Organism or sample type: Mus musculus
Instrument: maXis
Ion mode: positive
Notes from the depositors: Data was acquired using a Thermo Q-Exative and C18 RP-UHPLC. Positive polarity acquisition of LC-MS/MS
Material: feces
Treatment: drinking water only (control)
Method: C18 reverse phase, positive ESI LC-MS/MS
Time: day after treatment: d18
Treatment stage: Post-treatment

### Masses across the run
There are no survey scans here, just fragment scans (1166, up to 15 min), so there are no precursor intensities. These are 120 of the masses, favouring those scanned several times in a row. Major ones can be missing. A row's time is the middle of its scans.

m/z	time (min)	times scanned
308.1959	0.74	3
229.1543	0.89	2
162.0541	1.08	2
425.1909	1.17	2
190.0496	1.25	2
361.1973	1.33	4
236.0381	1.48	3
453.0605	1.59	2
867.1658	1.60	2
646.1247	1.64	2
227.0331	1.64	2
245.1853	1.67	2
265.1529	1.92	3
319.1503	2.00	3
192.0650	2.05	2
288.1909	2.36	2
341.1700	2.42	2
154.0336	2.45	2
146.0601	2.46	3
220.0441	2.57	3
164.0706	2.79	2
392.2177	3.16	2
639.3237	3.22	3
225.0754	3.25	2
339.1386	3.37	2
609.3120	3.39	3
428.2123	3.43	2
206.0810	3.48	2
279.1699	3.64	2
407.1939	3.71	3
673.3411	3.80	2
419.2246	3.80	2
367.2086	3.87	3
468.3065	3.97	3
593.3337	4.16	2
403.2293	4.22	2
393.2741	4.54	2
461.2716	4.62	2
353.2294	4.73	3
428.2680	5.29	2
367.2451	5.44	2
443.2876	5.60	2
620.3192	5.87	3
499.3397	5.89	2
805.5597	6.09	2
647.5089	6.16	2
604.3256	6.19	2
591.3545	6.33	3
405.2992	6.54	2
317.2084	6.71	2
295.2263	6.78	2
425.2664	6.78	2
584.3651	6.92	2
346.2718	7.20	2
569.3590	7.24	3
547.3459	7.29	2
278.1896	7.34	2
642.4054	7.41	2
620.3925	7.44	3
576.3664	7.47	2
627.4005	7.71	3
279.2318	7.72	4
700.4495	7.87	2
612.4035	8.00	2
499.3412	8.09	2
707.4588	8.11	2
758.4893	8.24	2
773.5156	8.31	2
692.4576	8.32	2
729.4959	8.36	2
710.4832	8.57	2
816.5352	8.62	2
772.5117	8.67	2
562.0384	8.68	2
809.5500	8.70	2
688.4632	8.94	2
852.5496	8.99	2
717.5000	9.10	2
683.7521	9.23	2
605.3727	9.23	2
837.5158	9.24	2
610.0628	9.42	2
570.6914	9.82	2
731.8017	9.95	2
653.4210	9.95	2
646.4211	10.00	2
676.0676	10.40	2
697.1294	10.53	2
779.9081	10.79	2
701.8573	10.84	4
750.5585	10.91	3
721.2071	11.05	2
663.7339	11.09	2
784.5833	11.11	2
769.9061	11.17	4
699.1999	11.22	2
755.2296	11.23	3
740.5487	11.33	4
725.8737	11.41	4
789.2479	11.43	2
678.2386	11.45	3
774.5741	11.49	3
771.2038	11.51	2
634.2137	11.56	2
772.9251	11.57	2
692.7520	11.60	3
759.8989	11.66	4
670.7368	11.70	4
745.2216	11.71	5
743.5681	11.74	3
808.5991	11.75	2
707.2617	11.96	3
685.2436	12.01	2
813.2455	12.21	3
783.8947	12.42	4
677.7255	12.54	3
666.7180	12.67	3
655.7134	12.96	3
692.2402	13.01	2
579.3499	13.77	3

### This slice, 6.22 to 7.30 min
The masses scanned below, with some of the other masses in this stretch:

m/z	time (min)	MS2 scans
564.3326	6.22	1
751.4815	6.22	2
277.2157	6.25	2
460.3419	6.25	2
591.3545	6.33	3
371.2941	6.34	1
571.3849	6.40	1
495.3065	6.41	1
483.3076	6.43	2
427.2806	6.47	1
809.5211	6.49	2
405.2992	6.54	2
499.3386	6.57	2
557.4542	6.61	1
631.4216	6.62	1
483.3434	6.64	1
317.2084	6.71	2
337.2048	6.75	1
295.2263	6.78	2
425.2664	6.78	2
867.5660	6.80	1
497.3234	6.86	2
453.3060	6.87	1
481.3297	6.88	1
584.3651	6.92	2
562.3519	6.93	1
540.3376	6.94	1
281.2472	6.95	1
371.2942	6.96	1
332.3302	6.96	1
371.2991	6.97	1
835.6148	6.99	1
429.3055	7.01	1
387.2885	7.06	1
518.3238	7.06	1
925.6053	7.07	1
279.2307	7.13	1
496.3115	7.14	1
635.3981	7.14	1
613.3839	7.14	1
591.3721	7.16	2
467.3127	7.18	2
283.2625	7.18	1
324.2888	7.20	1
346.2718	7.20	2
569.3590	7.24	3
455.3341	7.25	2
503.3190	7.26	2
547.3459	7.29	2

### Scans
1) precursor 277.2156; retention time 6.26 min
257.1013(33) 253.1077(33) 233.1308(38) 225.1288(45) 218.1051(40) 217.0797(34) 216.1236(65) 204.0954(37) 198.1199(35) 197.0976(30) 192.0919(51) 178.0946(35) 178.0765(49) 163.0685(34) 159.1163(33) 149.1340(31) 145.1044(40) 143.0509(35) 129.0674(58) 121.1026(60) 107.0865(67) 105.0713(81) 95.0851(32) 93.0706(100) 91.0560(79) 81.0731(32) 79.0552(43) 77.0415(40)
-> Composition C18H29O2+; not identified further. Much of the strong signal is not assigned to this ion.

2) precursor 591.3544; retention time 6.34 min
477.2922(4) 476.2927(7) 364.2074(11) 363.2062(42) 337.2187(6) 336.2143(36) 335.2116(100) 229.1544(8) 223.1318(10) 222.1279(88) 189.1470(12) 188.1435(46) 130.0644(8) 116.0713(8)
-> Tentative composition C34H47N4O5+. Estimated probability 0.63.
Peak assignments:
  116.0713 = C5H10NO2+
  130.0644 = C9H8N+
  188.1435 = C13H18N+
  222.1279 = C16H16N+
  229.1544 = C11H21N2O3+
  335.2116 = C22H27N2O+
  363.2062 = C23H27N2O2+
  477.2922 = C33H37N2O+

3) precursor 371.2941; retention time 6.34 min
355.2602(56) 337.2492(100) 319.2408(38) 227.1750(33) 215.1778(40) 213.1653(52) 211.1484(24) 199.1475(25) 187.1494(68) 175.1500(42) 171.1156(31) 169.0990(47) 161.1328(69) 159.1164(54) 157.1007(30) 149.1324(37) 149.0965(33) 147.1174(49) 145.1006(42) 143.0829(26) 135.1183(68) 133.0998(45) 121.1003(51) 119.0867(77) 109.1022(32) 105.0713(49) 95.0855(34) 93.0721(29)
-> Composition C25H39O2+; not identified further.

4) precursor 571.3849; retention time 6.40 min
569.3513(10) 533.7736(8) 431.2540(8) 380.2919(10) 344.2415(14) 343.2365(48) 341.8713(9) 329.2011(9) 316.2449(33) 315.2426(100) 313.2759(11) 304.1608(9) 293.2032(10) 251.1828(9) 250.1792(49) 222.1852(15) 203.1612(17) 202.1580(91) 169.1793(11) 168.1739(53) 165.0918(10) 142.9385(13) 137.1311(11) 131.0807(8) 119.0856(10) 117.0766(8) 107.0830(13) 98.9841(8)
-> Small ions: 168.1739 C11H22N+, 165.0918 C10H13O2+, 131.0807 C5H11N2O2+, 119.0856 C9H11+.

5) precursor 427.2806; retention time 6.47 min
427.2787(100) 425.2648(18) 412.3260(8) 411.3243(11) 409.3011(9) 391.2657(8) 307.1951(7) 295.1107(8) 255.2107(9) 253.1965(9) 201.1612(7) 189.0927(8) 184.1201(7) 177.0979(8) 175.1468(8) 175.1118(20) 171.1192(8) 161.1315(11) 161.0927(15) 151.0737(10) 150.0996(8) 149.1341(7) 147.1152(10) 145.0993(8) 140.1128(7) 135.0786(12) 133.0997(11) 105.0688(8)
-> Tentative composition C25H40NaO4+. This ion alone may not settle the call.

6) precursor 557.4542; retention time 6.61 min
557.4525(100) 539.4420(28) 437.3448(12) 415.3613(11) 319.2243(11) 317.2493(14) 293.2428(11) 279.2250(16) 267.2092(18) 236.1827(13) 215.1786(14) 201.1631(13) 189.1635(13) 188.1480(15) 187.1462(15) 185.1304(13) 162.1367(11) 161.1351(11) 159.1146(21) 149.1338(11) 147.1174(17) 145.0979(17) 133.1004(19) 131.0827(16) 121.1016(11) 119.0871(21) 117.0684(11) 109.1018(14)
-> Tentative composition C36H61O4+.

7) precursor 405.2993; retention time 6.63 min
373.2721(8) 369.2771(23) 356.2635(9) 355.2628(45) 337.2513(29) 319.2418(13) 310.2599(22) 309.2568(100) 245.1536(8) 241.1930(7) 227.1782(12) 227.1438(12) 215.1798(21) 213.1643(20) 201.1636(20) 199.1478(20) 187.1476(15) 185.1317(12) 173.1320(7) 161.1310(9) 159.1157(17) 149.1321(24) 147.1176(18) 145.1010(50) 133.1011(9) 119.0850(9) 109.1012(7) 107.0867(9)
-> C25H40O4, seen as [M+H]+. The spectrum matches methyl (3alpha)-3-hydroxy-12-oxocholan-24-oate, COC(=O)CCC(C)C1CCC2C3CCC4CC(O)CCC4(C)C3CC(=O)C12C (MSI level 2). Isomers are not excluded.
Peak assignments:
  109.1012 = C8H13+
  119.0850 = C9H11+
  133.1011 = C10H13+
  145.1010 = C11H13+
  147.1176 = C11H15+
  149.1321 = C11H17+
  159.1157 = C12H15+
  161.1310 = C12H17+
  173.1320 = C13H17+
  185.1317 = C14H17+
  187.1476 = C14H19+
  199.1478 = C15H19+
  201.1636 = C15H21+
  213.1643 = C16H21+
  215.1798 = C16H23+
  227.1782 = C17H23+
  241.1930 = C18H25+
  245.1536 = C16H21O2+
  309.2568 = C23H33+
  319.2418 = C24H31+
  337.2513 = C24H33O+
  355.2628 = C24H35O2+
  369.2771 = C25H37O2+ loss of 2 H2O
  373.2721 = C24H37O3+ loss of CH4O

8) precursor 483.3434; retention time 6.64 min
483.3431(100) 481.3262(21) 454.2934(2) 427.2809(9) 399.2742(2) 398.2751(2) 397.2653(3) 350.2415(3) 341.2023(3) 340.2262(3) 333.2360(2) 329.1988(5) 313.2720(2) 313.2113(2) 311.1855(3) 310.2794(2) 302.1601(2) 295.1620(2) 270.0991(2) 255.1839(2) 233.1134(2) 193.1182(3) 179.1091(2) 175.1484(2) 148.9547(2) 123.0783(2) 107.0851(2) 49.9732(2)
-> Tentative composition C29H48NaO4+. A better scan would help confirm this.

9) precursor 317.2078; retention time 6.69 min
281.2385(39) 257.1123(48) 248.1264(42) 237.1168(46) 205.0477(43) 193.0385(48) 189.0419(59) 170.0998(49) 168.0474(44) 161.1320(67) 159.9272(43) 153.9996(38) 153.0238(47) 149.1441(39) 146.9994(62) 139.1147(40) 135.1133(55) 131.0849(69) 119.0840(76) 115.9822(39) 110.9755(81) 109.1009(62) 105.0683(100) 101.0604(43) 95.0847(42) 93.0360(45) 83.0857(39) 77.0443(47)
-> Composition C18H30NaO3+; not identified further. This ion alone may not settle the call. Much of the strong signal is not assigned to this ion.

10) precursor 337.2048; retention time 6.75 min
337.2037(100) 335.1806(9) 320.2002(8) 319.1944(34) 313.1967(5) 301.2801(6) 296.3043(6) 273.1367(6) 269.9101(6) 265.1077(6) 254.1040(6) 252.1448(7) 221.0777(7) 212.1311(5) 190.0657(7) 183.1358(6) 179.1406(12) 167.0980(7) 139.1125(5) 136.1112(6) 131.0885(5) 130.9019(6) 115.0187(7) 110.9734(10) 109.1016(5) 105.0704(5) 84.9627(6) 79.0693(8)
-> Neutral losses: H2O to 319.1944. Small ions: 139.1125 C9H15O+, 109.1016 C8H13+, 105.0704 C8H9+.

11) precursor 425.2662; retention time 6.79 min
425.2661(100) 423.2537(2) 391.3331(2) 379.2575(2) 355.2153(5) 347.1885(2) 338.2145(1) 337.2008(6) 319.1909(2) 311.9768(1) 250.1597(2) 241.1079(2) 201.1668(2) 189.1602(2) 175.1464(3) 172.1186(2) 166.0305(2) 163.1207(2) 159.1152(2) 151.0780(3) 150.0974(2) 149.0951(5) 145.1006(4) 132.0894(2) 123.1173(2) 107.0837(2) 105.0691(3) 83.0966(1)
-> Tentative composition C25H38NaO4+. A better scan would help confirm this.

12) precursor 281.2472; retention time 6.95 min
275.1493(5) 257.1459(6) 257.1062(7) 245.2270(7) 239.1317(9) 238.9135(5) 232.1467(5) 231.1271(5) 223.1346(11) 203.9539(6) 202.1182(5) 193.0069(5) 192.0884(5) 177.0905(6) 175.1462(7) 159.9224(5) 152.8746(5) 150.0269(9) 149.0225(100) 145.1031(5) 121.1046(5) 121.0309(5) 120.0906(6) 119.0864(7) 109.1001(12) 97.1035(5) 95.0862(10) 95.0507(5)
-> Tentative composition C18H33O2+. Much of the strong signal is not assigned to this ion.

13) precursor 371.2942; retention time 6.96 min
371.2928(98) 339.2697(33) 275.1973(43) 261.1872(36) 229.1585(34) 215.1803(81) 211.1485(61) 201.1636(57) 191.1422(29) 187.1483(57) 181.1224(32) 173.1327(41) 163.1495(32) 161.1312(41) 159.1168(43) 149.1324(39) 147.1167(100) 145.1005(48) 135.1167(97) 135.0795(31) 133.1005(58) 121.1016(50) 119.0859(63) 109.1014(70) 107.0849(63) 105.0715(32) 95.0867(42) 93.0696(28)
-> Likely Methyl Deoxycholate, COC(=O)CCC(C)C1CCC2C3CCC4CC(O)CCC4(C)C3CC(O)C12C or a close isomer (C25H42O4, [M+H-2H2O]+). Estimated probability 0.82.
Candidates, with the chance of each:
  Methyl Deoxycholate, COC(=O)CCC(C)C1CCC2C3CCC4CC(O)CCC4(C)C3CC(O)C12C as [M+H-2H2O]+ 0.40
  COC(=O)CCC(C)C1CCC2C3C(O)CC4CC(O)CCC4(C)C3CCC12C as [M+H-2H2O]+ 0.06
  COC(=O)CCC(C)C1CCC2C3CCC4C=CCCC4(C)C3CC(O)C12C as [M+H-H2O]+ 0.05
  COC(=O)CCC(C)C1CCC2C3CCC4CC(O)CCC4(C)C3C(O)CC12C as [M+H-2H2O]+ 0.05
  CC(CCC(=O)O)C1(C)CCC2C3C(O)CC4CC(O)CCC4(C)C3CCC21C as [M+H-2H2O]+ 0.03
  not listed 0.41
Peak assignments:
  93.0696 = C7H9+
  107.0849 = C8H11+
  109.1014 = C8H13+
  119.0859 = C9H11+
  121.1016 = C9H13+
  133.1005 = C10H13+
  135.0795 = C9H11O+
  135.1167 = C10H15+
  145.1005 = C11H13+
  147.1167 = C11H15+
  149.1324 = C11H17+
  159.1168 = C12H15+
  161.1312 = C12H17+
  173.1327 = C13H17+
  181.1224 = C11H17O2+
  187.1483 = C14H19+
  191.1422 = C13H19O+
  201.1636 = C15H21+
  211.1485 = C16H19+
  215.1803 = C16H23+
  229.1585 = C16H21O+
  339.2697 = C24H35O+ loss of CH4O
  371.2928 = C25H39O2+ (precursor)

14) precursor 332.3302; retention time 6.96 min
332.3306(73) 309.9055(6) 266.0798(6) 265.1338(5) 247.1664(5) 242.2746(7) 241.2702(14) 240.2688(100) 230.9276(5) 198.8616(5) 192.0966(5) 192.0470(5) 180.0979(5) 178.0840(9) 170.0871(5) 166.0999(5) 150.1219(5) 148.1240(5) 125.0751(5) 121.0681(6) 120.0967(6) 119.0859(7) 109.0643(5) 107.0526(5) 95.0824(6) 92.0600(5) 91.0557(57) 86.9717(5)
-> [M]+ of C23H42N; a weak lead is Benzyl-dimethyl-tetradecylammonium, CCCCCCCCCCCCCC[N+](C)(C)Cc1ccccc1 or something close to it. Estimated probability 0.58.
Peak assignments:
  119.0859 = C9H11+
  240.2688 = C16H34N+ loss of C7H8
  332.3306 = C23H42N+ (precursor)

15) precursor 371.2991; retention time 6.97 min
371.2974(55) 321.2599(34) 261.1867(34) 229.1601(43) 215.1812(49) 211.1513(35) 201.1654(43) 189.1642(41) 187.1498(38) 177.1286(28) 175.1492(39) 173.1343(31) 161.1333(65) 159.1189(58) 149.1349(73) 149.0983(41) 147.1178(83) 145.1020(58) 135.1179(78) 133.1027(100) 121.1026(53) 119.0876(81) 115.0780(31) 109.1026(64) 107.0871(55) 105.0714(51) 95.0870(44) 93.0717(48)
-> Small ions: 161.1333 C12H17+, 145.1020 C11H13+.

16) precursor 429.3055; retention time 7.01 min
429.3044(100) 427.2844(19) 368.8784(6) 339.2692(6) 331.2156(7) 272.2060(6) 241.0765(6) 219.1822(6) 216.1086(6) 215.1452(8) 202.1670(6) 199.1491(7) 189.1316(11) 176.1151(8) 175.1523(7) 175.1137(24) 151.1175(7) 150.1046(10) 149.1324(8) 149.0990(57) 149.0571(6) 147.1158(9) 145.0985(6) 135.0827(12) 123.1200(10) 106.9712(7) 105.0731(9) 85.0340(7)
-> Small ions: 149.1324 C11H17+.

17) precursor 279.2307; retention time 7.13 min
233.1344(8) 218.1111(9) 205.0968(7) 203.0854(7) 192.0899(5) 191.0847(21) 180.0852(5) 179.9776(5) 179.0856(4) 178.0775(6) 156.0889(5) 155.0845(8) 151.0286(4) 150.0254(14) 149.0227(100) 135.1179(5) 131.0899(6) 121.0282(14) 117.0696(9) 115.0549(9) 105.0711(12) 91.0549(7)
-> Tentative composition C18H31O2+. A better scan would help confirm this. Much of the strong signal is not assigned to this ion.

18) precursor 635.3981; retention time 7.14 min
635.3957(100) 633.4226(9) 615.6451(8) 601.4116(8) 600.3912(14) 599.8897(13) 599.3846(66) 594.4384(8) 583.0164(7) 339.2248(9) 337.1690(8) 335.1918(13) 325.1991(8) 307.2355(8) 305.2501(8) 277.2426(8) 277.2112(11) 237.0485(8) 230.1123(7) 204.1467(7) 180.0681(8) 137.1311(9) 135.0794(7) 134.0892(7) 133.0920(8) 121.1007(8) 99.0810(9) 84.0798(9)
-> Neutral losses: H2S to 601.4116. Small ions: 121.1007 C9H13+, 99.0810 C6H11O+, 84.0798 C5H10N+.

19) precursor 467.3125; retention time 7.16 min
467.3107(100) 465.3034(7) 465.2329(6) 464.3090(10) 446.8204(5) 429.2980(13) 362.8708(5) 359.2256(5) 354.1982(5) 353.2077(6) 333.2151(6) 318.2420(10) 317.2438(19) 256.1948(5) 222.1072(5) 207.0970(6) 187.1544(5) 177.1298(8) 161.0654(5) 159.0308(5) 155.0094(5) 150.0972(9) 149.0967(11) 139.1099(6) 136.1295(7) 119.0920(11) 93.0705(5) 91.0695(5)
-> Small ions: 149.0967 C10H13O+, 93.0705 C7H9+.

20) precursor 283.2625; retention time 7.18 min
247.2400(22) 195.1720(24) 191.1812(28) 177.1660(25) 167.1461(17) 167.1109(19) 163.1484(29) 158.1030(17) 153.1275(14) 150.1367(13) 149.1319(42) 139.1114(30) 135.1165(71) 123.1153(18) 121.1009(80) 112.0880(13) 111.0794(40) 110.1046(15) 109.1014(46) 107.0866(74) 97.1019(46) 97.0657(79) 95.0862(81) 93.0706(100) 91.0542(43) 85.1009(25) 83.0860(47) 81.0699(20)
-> C18H35O2+; most likely C18H34O2 as [M+H]+. No structure assigned. Estimated probability 0.84.
Peak assignments:
  81.0699 = C6H9+
  83.0860 = C6H11+
  85.1009 = C6H13+
  91.0542 = C7H7+
  93.0706 = C7H9+
  95.0862 = C7H11+
  97.0657 = C6H9O+
  97.1019 = C7H13+
  109.1014 = C8H13+
  111.0794 = C7H11O+
  121.1009 = C9H13+
  135.1165 = C10H15+
  139.1114 = C9H15O+
  149.1319 = C11H17+
  153.1275 = C10H17O+
  247.2400 = C18H31+ loss of 2 H2O

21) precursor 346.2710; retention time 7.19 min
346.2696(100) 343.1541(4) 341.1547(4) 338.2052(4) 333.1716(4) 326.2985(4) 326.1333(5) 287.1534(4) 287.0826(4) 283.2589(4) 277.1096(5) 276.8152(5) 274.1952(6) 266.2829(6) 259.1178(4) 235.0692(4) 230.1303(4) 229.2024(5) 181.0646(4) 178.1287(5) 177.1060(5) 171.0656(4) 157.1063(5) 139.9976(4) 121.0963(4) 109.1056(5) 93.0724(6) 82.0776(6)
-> Tentative composition C20H37NNaO2+. A better scan would help confirm this.

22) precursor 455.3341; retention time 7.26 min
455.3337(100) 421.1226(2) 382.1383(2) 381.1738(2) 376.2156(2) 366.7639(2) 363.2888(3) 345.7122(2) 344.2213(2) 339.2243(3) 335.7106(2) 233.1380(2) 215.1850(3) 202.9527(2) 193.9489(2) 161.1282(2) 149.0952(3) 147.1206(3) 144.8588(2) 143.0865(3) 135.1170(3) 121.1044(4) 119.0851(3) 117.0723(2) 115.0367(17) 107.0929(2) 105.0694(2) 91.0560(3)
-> Tentative composition C24H48NaO6+. A better scan would help confirm this.

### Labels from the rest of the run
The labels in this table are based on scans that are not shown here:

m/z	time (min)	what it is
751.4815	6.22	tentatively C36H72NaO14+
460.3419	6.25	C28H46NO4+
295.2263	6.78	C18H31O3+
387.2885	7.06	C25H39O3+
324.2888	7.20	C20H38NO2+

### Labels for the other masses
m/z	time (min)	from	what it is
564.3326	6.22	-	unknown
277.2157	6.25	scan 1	probably C18H29O2+ (the spectrum may be mixed)
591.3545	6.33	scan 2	tentatively C34H47N4O5+
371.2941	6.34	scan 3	probably C25H39O2+
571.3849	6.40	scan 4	unknown
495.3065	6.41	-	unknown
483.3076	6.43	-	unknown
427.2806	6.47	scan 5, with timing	probably [M+Na]+ of the molecule that gives 405.2992 (C25H40O4)
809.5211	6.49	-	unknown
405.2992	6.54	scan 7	putatively methyl (3alpha)-3-hydroxy-12-oxocholan-24-oate, C25H40O4 [M+H]+
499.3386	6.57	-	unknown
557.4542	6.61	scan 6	tentatively C36H61O4+
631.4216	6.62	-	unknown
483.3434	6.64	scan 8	tentatively C29H48NaO4+
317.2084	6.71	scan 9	probably C18H30NaO3+ (the spectrum may be mixed)
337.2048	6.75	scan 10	unknown
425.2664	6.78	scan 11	tentatively C25H38NaO4+
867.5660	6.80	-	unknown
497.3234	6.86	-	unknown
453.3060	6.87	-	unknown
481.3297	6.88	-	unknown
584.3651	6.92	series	probably a PEG-type polymer or detergent, in a series with steps of C2H4O
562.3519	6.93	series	probably a PEG-type polymer or detergent, in a series with steps of C2H4O
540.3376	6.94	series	probably a PEG-type polymer or detergent, in a series with steps of C2H4O
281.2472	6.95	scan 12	tentatively C18H33O2+ (the spectrum may be mixed)
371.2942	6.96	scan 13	likely Methyl Deoxycholate or an isomer, C25H42O4 [M+H-2H2O]+
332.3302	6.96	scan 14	tentatively Benzyl-dimethyl-tetradecylammonium or an isomer, C23H42N [M]+, usually a lab contaminant
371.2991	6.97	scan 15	unknown
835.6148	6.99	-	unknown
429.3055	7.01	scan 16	unknown
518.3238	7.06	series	probably a PEG-type polymer or detergent, in a series with steps of C2H4O
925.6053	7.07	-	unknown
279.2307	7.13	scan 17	tentatively C18H31O2+ (the spectrum may be mixed)
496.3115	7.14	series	probably a PEG-type polymer or detergent, in a series with steps of C2H4O
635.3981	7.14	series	probably a PEG-type polymer or detergent, in a series with steps of C2H4O
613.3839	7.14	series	probably a PEG-type polymer or detergent, in a series with steps of C2H4O
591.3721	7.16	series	probably a PEG-type polymer or detergent, in a series with steps of C2H4O
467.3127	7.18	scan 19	unknown
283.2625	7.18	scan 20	probably C18H34O2 [M+H]+
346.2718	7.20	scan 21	tentatively C20H37NNaO2+
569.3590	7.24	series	probably a PEG-type polymer or detergent, in a series with steps of C2H4O
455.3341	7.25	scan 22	tentatively C24H48NaO6+
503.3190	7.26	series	probably a PEG-type polymer or detergent, in a series with steps of C2H4O
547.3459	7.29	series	probably a PEG-type polymer or detergent, in a series with steps of C2H4O

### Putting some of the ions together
- At 6.54 min, 2 masses probably come from one molecule, putatively methyl (3alpha)-3-hydroxy-12-oxocholan-24-oate (C25H40O4): 405.2992 [M+H]+ and 427.2806 [M+Na]+.